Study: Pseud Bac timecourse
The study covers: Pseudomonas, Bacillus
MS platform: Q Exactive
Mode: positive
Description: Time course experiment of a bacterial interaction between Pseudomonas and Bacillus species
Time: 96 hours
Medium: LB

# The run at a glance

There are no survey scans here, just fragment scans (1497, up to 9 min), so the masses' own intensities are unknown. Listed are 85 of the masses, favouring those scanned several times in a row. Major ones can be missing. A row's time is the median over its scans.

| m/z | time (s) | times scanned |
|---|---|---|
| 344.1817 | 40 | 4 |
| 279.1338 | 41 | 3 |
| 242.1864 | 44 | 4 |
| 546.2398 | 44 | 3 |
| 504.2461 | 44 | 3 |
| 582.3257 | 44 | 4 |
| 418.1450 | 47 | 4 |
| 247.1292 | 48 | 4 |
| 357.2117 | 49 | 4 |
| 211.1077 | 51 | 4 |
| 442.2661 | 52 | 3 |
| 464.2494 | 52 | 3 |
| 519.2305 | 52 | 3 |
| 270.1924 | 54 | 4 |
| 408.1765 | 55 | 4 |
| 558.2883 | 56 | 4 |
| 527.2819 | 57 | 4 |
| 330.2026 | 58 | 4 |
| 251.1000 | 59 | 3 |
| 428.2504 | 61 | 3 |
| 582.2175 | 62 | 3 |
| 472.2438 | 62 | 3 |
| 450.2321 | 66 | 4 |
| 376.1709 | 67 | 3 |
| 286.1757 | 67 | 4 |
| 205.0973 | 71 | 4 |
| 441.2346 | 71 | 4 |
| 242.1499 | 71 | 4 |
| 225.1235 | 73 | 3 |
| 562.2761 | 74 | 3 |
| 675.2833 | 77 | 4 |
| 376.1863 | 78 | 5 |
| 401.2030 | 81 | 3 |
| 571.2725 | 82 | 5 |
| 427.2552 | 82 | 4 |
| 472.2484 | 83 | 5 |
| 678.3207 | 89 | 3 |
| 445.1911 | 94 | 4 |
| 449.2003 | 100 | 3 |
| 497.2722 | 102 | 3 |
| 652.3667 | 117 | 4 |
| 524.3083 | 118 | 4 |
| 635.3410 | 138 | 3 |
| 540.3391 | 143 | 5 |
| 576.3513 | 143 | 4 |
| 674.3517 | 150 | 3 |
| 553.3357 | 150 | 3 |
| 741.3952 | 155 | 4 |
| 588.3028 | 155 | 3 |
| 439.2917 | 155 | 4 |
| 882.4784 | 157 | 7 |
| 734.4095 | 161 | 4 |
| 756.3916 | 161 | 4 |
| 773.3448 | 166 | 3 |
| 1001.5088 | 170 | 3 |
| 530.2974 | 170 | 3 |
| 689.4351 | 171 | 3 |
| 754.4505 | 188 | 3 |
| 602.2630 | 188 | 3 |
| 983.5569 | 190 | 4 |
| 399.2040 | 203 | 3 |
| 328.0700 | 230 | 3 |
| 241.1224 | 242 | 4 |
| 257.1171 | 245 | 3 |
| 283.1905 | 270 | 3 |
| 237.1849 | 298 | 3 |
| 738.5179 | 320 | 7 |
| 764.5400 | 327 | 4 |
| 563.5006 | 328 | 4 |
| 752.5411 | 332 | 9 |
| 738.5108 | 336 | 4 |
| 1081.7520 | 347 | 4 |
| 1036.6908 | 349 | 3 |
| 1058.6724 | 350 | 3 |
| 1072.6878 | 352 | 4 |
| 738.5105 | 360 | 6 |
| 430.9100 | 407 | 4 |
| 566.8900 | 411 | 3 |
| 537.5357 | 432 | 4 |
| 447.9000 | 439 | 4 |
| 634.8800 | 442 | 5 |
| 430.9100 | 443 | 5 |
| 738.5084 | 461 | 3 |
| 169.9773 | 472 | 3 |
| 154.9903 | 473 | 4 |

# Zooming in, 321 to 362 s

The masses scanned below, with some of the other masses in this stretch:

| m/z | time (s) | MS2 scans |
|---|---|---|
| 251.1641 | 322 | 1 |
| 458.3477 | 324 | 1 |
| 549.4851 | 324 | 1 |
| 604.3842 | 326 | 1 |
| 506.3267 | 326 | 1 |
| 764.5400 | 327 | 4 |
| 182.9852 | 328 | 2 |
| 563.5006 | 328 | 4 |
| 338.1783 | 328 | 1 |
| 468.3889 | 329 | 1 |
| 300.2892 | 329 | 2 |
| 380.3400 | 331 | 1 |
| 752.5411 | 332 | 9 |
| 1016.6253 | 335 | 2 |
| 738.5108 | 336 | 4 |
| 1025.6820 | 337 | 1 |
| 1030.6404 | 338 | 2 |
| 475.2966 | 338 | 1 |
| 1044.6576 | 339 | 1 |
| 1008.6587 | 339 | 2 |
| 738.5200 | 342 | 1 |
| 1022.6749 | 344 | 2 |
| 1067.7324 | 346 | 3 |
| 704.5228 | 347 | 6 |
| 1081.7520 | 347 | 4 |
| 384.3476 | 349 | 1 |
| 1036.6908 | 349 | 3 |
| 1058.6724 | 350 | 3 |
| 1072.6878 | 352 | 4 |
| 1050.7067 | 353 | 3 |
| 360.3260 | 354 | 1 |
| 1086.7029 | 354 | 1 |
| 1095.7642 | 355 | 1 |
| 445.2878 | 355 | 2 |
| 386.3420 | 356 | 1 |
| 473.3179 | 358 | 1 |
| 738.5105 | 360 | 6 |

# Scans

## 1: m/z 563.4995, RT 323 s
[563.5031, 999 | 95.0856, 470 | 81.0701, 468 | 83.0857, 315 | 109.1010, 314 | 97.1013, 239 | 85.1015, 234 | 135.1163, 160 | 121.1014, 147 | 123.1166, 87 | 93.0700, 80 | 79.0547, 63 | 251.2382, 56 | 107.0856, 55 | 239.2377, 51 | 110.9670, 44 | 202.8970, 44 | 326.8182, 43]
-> Candidate ion formulas, none certain: C31H67N2O6+ 0.45. Fragments with one fitting formula: 135.1163 C10H15+, 123.1166 C9H15+, 121.1014 C9H13+, 109.1010 C8H13+, 107.0856 C8H11+, 97.1013 C7H13+, 95.0856 C7H11+, 93.0700 C7H9+, 85.1015 C6H13+, 83.0857 C6H11+, 81.0701 C6H9+, 79.0547 C6H7+.

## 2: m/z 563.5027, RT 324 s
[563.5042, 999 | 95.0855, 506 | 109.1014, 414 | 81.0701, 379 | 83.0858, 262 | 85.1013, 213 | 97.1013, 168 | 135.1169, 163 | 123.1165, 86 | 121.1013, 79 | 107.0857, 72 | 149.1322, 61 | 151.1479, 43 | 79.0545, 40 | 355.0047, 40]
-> Ion formula probably C36H67O4+.
Assigned peaks:
  79.0545 = C6H7+
  81.0701 = C6H9+
  83.0858 = C6H11+
  85.1013 = C6H13+
  95.0855 = C7H11+
  97.1013 = C7H13+
  107.0857 = C8H11+
  109.1014 = C8H13+
  121.1013 = C9H13+
  123.1165 = C9H15+
  135.1169 = C10H15+
  149.1322 = C11H17+
  151.1479 = C11H19+
  563.5042 = C36H67O4+ (precursor)

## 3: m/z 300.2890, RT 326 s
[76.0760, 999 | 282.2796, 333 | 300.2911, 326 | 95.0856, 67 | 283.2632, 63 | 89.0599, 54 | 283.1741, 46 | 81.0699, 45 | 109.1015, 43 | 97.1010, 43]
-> Tentatively N-(2-hydroxypropyl)pentadecanamide, CCCCCCCCCCCCCCC(=O)NCC(C)O or a related isomer (C18H37NO2, [M+H]+). Class: Fatty Acyls.
Assigned peaks:
  76.0760 = C3H10NO+
  81.0699 = C6H9+
  95.0856 = C7H11+
  97.1010 = C7H13+
  109.1015 = C8H13+
  282.2796 = C18H36NO+ (loss of H2O)
  283.2632 = C18H35O2+ (loss of NH3)
  300.2911 = C18H38NO2+ (precursor)

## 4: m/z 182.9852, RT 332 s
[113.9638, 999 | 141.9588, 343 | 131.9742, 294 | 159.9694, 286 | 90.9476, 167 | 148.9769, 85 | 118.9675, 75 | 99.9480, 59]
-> Likely inorganic or metal-containing ion.

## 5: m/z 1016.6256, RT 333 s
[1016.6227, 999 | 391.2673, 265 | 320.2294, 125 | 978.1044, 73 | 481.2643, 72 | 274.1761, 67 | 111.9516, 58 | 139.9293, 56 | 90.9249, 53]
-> Likely formula C50H87N7O13 ([M+Na]+, ion C50H87N7NaO13+). Class: Peptidomimetics.
Possible structures for C50H87N7O13 [M+Na]+ (probability):
  CC(C)CCCCCCCC1CC(=O)NC(CCC(=O)O)C(=O)NC(CC(C)C)C(=O)NC(CC(C)C)C(=O)NC(C(C)C)C(=O)NC(CC(=O)O)C(=O)NC(CC(C)C)C(=O)NC(C(C)C)C(=O)O1 11%
  CCCCCCCCCC1CC(=O)NC(CCC(=O)O)C(=O)NC(CC(C)C)C(=O)NC(CC(C)C)C(=O)NC(C(C)C)C(=O)NC(CC(=O)O)C(=O)NC(CC(C)C)C(=O)NC(CC(C)C)C(=O)O1 9%
  CCC(C)CCCCCCC1CC(=O)NC(CCC(=O)O)C(=O)NC(CC(C)C)C(=O)NC(CC(C)C)C(=O)NC(C(C)C)C(=O)NC(CC(=O)O)C(=O)NC(CC(C)C)C(=O)NC(C(C)C)C(=O)O1 4%
  something else 76%
Assigned peaks:
  320.2294 = C13H30N5O4+
  1016.6227 = C50H87N7NaO13+ (precursor)

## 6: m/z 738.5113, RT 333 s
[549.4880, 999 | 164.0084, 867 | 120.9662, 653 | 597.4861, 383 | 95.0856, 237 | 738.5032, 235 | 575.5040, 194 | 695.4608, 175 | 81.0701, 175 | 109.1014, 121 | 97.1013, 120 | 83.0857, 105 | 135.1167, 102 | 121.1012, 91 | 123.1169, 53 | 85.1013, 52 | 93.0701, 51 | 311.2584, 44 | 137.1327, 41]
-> Fragments with one fitting formula: 135.1167 C10H15+, 123.1169 C9H15+, 121.1012 C9H13+, 109.1014 C8H13+, 97.1013 C7H13+, 95.0856 C7H11+, 93.0701 C7H9+, 85.1013 C6H13+, 83.0857 C6H11+, 81.0701 C6H9+.

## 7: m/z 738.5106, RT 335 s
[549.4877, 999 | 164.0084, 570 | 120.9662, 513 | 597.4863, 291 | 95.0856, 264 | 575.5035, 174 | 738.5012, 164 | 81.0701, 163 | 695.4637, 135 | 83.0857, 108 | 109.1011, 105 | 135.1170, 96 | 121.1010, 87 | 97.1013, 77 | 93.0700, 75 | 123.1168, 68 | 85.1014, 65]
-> Fragments with one fitting formula: 135.1170 C10H15+, 123.1168 C9H15+, 121.1010 C9H13+, 109.1011 C8H13+, 97.1013 C7H13+, 95.0856 C7H11+, 93.0700 C7H9+, 85.1014 C6H13+, 83.0857 C6H11+, 81.0701 C6H9+.

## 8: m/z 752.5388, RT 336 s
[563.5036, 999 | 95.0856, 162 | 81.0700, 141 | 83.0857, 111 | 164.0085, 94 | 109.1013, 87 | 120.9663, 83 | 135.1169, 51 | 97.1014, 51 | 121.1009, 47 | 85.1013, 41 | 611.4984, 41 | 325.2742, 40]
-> Fragments with one fitting formula: 135.1169 C10H15+, 109.1013 C8H13+, 97.1014 C7H13+, 95.0856 C7H11+, 83.0857 C6H11+, 81.0700 C6H9+.

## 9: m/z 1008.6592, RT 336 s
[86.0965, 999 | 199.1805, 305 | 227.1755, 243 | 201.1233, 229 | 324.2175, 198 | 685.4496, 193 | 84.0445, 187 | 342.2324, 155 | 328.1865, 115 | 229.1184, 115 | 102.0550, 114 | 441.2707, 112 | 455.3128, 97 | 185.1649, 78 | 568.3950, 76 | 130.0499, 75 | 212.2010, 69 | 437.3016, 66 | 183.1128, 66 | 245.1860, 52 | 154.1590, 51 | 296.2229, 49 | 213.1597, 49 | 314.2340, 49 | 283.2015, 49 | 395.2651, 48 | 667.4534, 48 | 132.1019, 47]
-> Likely formula C51H89N7O13 ([M+H]+, ion C51H90N7O13+).
Assigned peaks:
  84.0445 = C4H6NO+
  86.0965 = C5H12N+
  102.0550 = C4H8NO2+
  130.0499 = C5H8NO3+
  132.1019 = C6H14NO2+
  154.1590 = C10H20N+
  183.1128 = C9H15N2O2+
  185.1649 = C10H21N2O+
  199.1805 = C11H23N2O+
  201.1233 = C9H17N2O3+
  212.2010 = C13H26NO+
  213.1597 = C11H21N2O2+
  227.1755 = C12H23N2O2+
  229.1184 = C10H17N2O4+
  245.1860 = C12H25N2O3+
  283.2015 = C15H27N2O3+
  296.2229 = C17H30NO3+
  328.1865 = C15H26N3O5+

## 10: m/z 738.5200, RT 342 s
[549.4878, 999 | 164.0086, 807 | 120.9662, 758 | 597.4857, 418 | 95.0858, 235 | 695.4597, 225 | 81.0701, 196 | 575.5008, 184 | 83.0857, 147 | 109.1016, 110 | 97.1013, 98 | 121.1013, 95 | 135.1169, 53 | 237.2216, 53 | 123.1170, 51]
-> Fragments with one fitting formula: 135.1169 C10H15+, 123.1170 C9H15+, 121.1013 C9H13+, 109.1016 C8H13+, 97.1013 C7H13+, 95.0858 C7H11+, 83.0857 C6H11+, 81.0701 C6H9+.

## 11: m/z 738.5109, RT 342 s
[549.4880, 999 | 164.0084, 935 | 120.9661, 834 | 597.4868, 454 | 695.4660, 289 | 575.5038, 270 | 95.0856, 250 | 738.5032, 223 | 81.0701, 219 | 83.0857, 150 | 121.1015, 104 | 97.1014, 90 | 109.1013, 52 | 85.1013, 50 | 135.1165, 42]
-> Fragments with one fitting formula: 121.1015 C9H13+, 109.1013 C8H13+, 97.1014 C7H13+, 95.0856 C7H11+, 83.0857 C6H11+, 81.0701 C6H9+.

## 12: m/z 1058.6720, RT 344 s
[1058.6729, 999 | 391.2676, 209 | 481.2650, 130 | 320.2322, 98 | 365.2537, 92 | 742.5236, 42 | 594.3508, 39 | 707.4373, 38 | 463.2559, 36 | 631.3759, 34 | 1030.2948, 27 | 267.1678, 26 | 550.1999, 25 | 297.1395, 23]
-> Likely formula C53H93N7O13 ([M+Na]+, ion C53H93N7NaO13+). Class: Peptidomimetics.
Possible structures for C53H93N7O13 [M+Na]+ (probability):
  Surfactin C, CC(C)CCCCCCCCCC1CC(O)=NC(CCC(=O)O)C(O)=NC(CC(C)C)C(O)=NC(CC(C)C)C(O)=NC(C(C)C)C(O)=NC(CC(=O)O)C(O)=NC(CC(C)C)C(O)=NC(CC(C)C)C(=O)O1 18%
  CC(C)CCCCCCCCCCC1OC(=O)C(CC(C)C)NC(=O)C(CC(C)C)NC(=O)C(CC(=O)O)NC(=O)C(C(C)C)NC(=O)C(CC(C)C)NC(=O)C(CC(C)C)NC(=O)C(CCC(=O)O)NC1=O 10%
  CCCCCCCCCCCCC1CC(=O)NC(CCC(=O)O)C(=O)NC(CC(C)C)C(=O)NC(CC(C)C)C(=O)NC(C(C)C)C(=O)NC(CC(=O)O)C(=O)NC(CC(C)C)C(=O)NC(CC(C)C)C(=O)O1 7%
  CCC(C)CCCCCCCCC1CC(O)=NC(CCC(=O)O)C(O)=NC(CC(C)C)C(O)=NC(CC(C)C)C(O)=NC(C(C)C)C(O)=NC(CC(=O)O)C(O)=NC(CC(C)C)C(O)=NC(CC(C)C)C(=O)O1 6%
  CCC(C)CCCCCCCCC1CC(=O)NC(CCC(=O)O)C(=O)NC(CC(C)C)C(=O)NC(CC(C)C)C(=O)NC(C(C)C)C(=O)NC(CC(=O)O)C(=O)NC(CC(C)C)C(=O)NC(C(C)CC)C(=O)O1 5%
  something else 54%
Assigned peaks:
  267.1678 = C12H24N2NaO3+
  1058.6729 = C53H93N7NaO13+ (precursor)

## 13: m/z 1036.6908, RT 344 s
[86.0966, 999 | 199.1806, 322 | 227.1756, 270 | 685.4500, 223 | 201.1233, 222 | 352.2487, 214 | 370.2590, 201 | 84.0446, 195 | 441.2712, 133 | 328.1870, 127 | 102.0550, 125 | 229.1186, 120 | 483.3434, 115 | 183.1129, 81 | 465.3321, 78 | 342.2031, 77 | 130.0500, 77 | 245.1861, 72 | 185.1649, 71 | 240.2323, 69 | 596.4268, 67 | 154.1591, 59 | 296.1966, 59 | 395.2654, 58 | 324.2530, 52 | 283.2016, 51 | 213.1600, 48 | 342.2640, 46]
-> Elutes with scan 12, and together they fit one molecule, C53H93N7O13, as [M+Na]+ there and [M+H]+ here. That would make the ion C53H94N7O13+.
Assigned peaks:
  84.0446 = C4H6NO+
  86.0966 = C5H12N+
  102.0550 = C4H8NO2+
  130.0500 = C5H8NO3+
  154.1591 = C10H20N+
  183.1129 = C9H15N2O2+
  185.1649 = C10H21N2O+
  199.1806 = C11H23N2O+
  201.1233 = C9H17N2O3+
  213.1600 = C11H21N2O2+
  227.1756 = C12H23N2O2+
  229.1186 = C10H17N2O4+
  240.2323 = C15H30NO+
  245.1861 = C12H25N2O3+
  283.2016 = C15H27N2O3+
  296.1966 = C15H26N3O3+
  324.2530 = C19H34NO3+

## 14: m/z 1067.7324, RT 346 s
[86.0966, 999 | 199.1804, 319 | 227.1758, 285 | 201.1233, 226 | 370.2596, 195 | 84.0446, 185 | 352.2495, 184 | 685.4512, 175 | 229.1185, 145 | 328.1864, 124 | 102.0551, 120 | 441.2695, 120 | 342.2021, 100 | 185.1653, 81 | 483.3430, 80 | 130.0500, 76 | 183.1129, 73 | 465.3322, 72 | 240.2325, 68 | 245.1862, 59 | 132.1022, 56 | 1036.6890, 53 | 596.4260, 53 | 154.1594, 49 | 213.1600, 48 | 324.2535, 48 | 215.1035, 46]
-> Likely formula C54H95N7O13 ([M+NH4]+, ion C54H99N8O13+). Class: Peptidomimetics.
Possible structures for C54H95N7O13 [M+NH4]+ (probability):
  Surfactin D, CC(C)CCCCCCCCCCC1CC(=O)NC(CCC(=O)O)C(=O)NC(CC(C)C)C(=O)NC(CC(C)C)C(=O)NC(C(C)C)C(=O)NC(CC(=O)O)C(=O)NC(CC(C)C)C(=O)NC(CC(C)C)C(=O)O1 10%
  something else 90%
Assigned peaks:
  84.0446 = C4H6NO+
  86.0966 = C5H12N+
  102.0551 = C4H8NO2+
  130.0500 = C5H8NO3+
  132.1022 = C6H14NO2+
  154.1594 = C10H20N+
  183.1129 = C9H15N2O2+
  185.1653 = C10H21N2O+
  199.1804 = C11H23N2O+
  201.1233 = C9H17N2O3+
  213.1600 = C11H21N2O2+
  227.1758 = C12H23N2O2+
  229.1185 = C10H17N2O4+
  240.2325 = C15H30NO+
  245.1862 = C12H25N2O3+
  324.2535 = C19H34NO3+
  328.1864 = C15H26N3O5+
  342.2021 = C16H28N3O5+
  1036.6890 = C53H94N7O13+ (loss of CH5N)

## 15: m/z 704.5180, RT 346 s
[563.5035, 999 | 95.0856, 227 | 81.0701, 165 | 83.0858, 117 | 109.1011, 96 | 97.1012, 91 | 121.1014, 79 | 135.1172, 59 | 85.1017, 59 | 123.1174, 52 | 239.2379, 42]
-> Fragments with one fitting formula: 135.1172 C10H15+, 123.1174 C9H15+, 121.1014 C9H13+, 109.1011 C8H13+, 97.1012 C7H13+, 95.0856 C7H11+, 85.1017 C6H13+, 83.0858 C6H11+, 81.0701 C6H9+.

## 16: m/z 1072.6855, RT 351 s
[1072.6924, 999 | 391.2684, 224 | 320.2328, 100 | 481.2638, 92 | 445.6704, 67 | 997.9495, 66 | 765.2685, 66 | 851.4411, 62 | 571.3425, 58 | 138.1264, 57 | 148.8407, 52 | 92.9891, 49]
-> Ion formula probably C54H95N7NaO13+.
Possible structures for C54H95N7O13 [M+Na]+ (probability):
  Surfactin D, CC(C)CCCCCCCCCCC1CC(=O)NC(CCC(=O)O)C(=O)NC(CC(C)C)C(=O)NC(CC(C)C)C(=O)NC(C(C)C)C(=O)NC(CC(=O)O)C(=O)NC(CC(C)C)C(=O)NC(CC(C)C)C(=O)O1 10%
  something else 90%
Assigned peaks:
  138.1264 = C7H17NNa+
  320.2328 = C18H30N3O2+
  1072.6924 = C54H95N7NaO13+ (precursor)

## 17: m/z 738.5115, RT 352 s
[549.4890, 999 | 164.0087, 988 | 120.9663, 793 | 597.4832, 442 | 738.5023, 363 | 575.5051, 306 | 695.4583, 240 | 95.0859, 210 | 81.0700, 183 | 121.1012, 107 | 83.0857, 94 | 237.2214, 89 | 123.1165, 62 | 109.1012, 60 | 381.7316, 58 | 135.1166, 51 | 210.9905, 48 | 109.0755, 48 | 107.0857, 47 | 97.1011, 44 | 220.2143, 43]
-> Fragments with one fitting formula: 135.1166 C10H15+, 123.1165 C9H15+, 121.1012 C9H13+, 109.1012 C8H13+, 95.0859 C7H11+, 83.0857 C6H11+, 81.0700 C6H9+.

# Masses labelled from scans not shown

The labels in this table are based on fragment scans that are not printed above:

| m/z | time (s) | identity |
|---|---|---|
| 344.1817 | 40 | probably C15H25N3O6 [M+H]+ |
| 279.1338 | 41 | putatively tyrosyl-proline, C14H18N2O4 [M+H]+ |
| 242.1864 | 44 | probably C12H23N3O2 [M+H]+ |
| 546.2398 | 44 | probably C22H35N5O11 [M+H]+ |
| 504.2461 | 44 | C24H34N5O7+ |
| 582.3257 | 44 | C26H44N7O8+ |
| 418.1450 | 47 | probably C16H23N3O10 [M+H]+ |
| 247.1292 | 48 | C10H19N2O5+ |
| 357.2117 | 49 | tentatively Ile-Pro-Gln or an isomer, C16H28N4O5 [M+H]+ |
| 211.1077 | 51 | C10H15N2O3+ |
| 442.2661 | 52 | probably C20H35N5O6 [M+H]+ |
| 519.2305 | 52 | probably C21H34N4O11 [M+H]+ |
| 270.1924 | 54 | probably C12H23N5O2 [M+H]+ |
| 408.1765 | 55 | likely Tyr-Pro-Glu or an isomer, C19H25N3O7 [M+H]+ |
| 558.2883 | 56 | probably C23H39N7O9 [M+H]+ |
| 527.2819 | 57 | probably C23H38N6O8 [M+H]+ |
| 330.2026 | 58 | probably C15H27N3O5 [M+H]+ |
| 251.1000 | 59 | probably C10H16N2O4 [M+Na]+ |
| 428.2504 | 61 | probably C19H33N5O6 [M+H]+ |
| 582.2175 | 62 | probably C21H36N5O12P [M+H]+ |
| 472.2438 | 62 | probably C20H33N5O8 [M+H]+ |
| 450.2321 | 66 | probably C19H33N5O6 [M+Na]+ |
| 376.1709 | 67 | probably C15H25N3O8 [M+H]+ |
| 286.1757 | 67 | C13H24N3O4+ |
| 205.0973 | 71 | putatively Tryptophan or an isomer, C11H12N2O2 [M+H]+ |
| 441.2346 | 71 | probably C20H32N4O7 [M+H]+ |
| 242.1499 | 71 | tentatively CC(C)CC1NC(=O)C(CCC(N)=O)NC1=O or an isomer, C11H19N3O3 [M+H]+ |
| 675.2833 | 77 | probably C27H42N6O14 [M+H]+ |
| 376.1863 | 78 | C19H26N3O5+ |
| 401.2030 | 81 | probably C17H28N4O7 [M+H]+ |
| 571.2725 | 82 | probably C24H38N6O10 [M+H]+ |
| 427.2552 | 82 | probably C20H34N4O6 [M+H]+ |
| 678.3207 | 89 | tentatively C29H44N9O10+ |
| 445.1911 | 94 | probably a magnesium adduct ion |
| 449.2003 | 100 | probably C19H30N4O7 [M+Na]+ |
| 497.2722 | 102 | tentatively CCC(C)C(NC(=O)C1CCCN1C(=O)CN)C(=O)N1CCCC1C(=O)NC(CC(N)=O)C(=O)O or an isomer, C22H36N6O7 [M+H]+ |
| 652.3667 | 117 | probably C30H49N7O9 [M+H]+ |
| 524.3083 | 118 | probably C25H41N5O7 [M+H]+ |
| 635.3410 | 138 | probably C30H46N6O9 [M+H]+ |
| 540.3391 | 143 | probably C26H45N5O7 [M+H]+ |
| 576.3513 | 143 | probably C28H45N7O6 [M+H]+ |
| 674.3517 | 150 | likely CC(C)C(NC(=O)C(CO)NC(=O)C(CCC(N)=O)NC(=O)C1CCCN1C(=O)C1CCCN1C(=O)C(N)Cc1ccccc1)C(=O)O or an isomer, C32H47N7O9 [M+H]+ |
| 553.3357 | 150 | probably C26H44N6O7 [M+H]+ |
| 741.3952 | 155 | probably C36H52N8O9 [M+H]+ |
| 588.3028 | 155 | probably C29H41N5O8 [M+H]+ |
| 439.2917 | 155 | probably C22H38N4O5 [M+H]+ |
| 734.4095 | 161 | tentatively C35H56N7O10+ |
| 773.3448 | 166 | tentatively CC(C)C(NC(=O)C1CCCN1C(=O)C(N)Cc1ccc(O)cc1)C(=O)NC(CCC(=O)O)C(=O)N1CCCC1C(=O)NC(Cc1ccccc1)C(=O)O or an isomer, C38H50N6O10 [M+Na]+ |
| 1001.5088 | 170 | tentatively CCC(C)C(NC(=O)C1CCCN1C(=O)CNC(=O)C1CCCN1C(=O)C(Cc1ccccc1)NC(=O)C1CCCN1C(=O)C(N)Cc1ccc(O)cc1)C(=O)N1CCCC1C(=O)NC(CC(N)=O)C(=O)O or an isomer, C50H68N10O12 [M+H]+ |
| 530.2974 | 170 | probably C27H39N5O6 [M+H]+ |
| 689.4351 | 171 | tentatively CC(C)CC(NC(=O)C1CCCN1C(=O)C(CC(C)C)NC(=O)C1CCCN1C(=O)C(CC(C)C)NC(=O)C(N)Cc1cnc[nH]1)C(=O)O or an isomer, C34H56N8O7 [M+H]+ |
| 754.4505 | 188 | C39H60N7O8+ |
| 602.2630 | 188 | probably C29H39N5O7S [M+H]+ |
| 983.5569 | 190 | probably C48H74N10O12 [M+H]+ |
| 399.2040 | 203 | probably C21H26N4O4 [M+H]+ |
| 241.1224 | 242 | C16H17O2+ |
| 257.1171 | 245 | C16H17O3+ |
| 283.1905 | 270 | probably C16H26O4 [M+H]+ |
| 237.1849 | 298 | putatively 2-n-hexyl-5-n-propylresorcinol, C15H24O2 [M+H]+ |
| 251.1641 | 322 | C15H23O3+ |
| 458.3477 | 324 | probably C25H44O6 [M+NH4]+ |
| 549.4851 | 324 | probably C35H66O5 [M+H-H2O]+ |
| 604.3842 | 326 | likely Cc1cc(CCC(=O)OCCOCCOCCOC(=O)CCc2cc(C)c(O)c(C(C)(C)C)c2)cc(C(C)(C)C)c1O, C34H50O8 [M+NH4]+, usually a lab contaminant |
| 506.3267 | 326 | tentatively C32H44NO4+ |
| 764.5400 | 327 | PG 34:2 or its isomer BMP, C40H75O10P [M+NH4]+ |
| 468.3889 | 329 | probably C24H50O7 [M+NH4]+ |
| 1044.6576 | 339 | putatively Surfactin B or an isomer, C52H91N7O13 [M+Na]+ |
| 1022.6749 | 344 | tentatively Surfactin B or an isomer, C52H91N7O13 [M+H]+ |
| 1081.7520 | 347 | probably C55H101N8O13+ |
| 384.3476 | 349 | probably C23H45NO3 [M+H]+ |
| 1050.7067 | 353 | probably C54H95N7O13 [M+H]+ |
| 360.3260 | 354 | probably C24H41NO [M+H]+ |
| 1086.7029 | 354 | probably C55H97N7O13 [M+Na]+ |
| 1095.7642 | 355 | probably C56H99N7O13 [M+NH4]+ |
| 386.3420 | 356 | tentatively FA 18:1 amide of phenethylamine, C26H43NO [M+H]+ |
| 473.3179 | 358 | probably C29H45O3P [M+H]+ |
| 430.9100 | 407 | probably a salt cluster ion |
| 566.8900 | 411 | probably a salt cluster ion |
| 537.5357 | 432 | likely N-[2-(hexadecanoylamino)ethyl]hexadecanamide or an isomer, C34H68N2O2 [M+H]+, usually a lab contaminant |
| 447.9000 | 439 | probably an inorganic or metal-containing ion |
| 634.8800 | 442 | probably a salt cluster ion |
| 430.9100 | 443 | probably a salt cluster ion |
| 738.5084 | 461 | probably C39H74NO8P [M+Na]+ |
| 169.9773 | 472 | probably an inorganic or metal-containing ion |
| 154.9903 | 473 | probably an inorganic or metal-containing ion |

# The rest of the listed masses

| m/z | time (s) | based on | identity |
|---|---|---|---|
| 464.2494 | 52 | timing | probably [M+Na]+ of the molecule that gives 442.2661 (C20H35N5O6) |
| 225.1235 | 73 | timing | probably [M+H-NH3]+ of the molecule that gives 242.1499 (tentatively CC(C)CC1NC(=O)C(CCC(N)=O)NC1=O or an isomer) |
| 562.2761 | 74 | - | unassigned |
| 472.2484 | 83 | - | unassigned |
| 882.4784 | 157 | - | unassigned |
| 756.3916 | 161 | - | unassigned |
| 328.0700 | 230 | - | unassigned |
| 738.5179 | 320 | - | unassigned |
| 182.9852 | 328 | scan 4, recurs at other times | probably an inorganic or metal-containing ion (perhaps background, or a peak's tail) |
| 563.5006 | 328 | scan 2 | tentatively C36H67O4+ |
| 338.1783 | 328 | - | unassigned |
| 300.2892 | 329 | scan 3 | tentatively N-(2-hydroxypropyl)pentadecanamide or an isomer, C18H37NO2 [M+H]+ |
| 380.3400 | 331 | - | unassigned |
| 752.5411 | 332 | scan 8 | unassigned |
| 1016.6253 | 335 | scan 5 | probably C50H87N7O13 [M+Na]+ |
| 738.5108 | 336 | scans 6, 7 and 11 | unassigned |
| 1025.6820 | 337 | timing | probably [M+NH4]+ of the molecule that gives 1008.6587 (C51H89N7O13) |
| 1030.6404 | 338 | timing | probably [M+Na]+ of the molecule that gives 1008.6587 (C51H89N7O13) |
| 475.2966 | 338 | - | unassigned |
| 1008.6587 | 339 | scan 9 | probably C51H89N7O13 [M+H]+ |
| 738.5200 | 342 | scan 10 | unassigned |
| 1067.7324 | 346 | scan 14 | probably C54H95N7O13 [M+NH4]+ |
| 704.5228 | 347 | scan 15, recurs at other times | unassigned (perhaps background, or a peak's tail) |
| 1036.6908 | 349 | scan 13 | probably C53H93N7O13 [M+H]+ |
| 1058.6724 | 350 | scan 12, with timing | probably [M+Na]+ of the molecule that gives 1036.6908 (C53H93N7O13) |
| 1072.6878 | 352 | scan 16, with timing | probably [M+Na]+ of the molecule that gives 1050.7067 (C54H95N7O13) |
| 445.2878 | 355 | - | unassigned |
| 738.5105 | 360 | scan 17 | unassigned |

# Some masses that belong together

- At 52 s, 2 masses probably come from one molecule, C20H35N5O6: 442.2661 [M+H]+ and 464.2494 [M+Na]+.
- At 71 s, 2 masses probably come from one molecule, tentatively CC(C)CC1NC(=O)C(CCC(N)=O)NC1=O or an isomer (C11H19N3O3): 242.1499 [M+H]+ and 225.1235 [M+H-NH3]+.
- At 339 s, 3 masses probably come from one molecule, C51H89N7O13: 1008.6587 [M+H]+, 1030.6404 [M+Na]+ and 1025.6820 [M+NH4]+.
- At 349 s, 2 masses probably come from one molecule, C53H93N7O13: 1036.6908 [M+H]+ and 1058.6724 [M+Na]+.
- At 353 s, 2 masses probably come from one molecule, C54H95N7O13: 1050.7067 [M+H]+ and 1072.6878 [M+Na]+.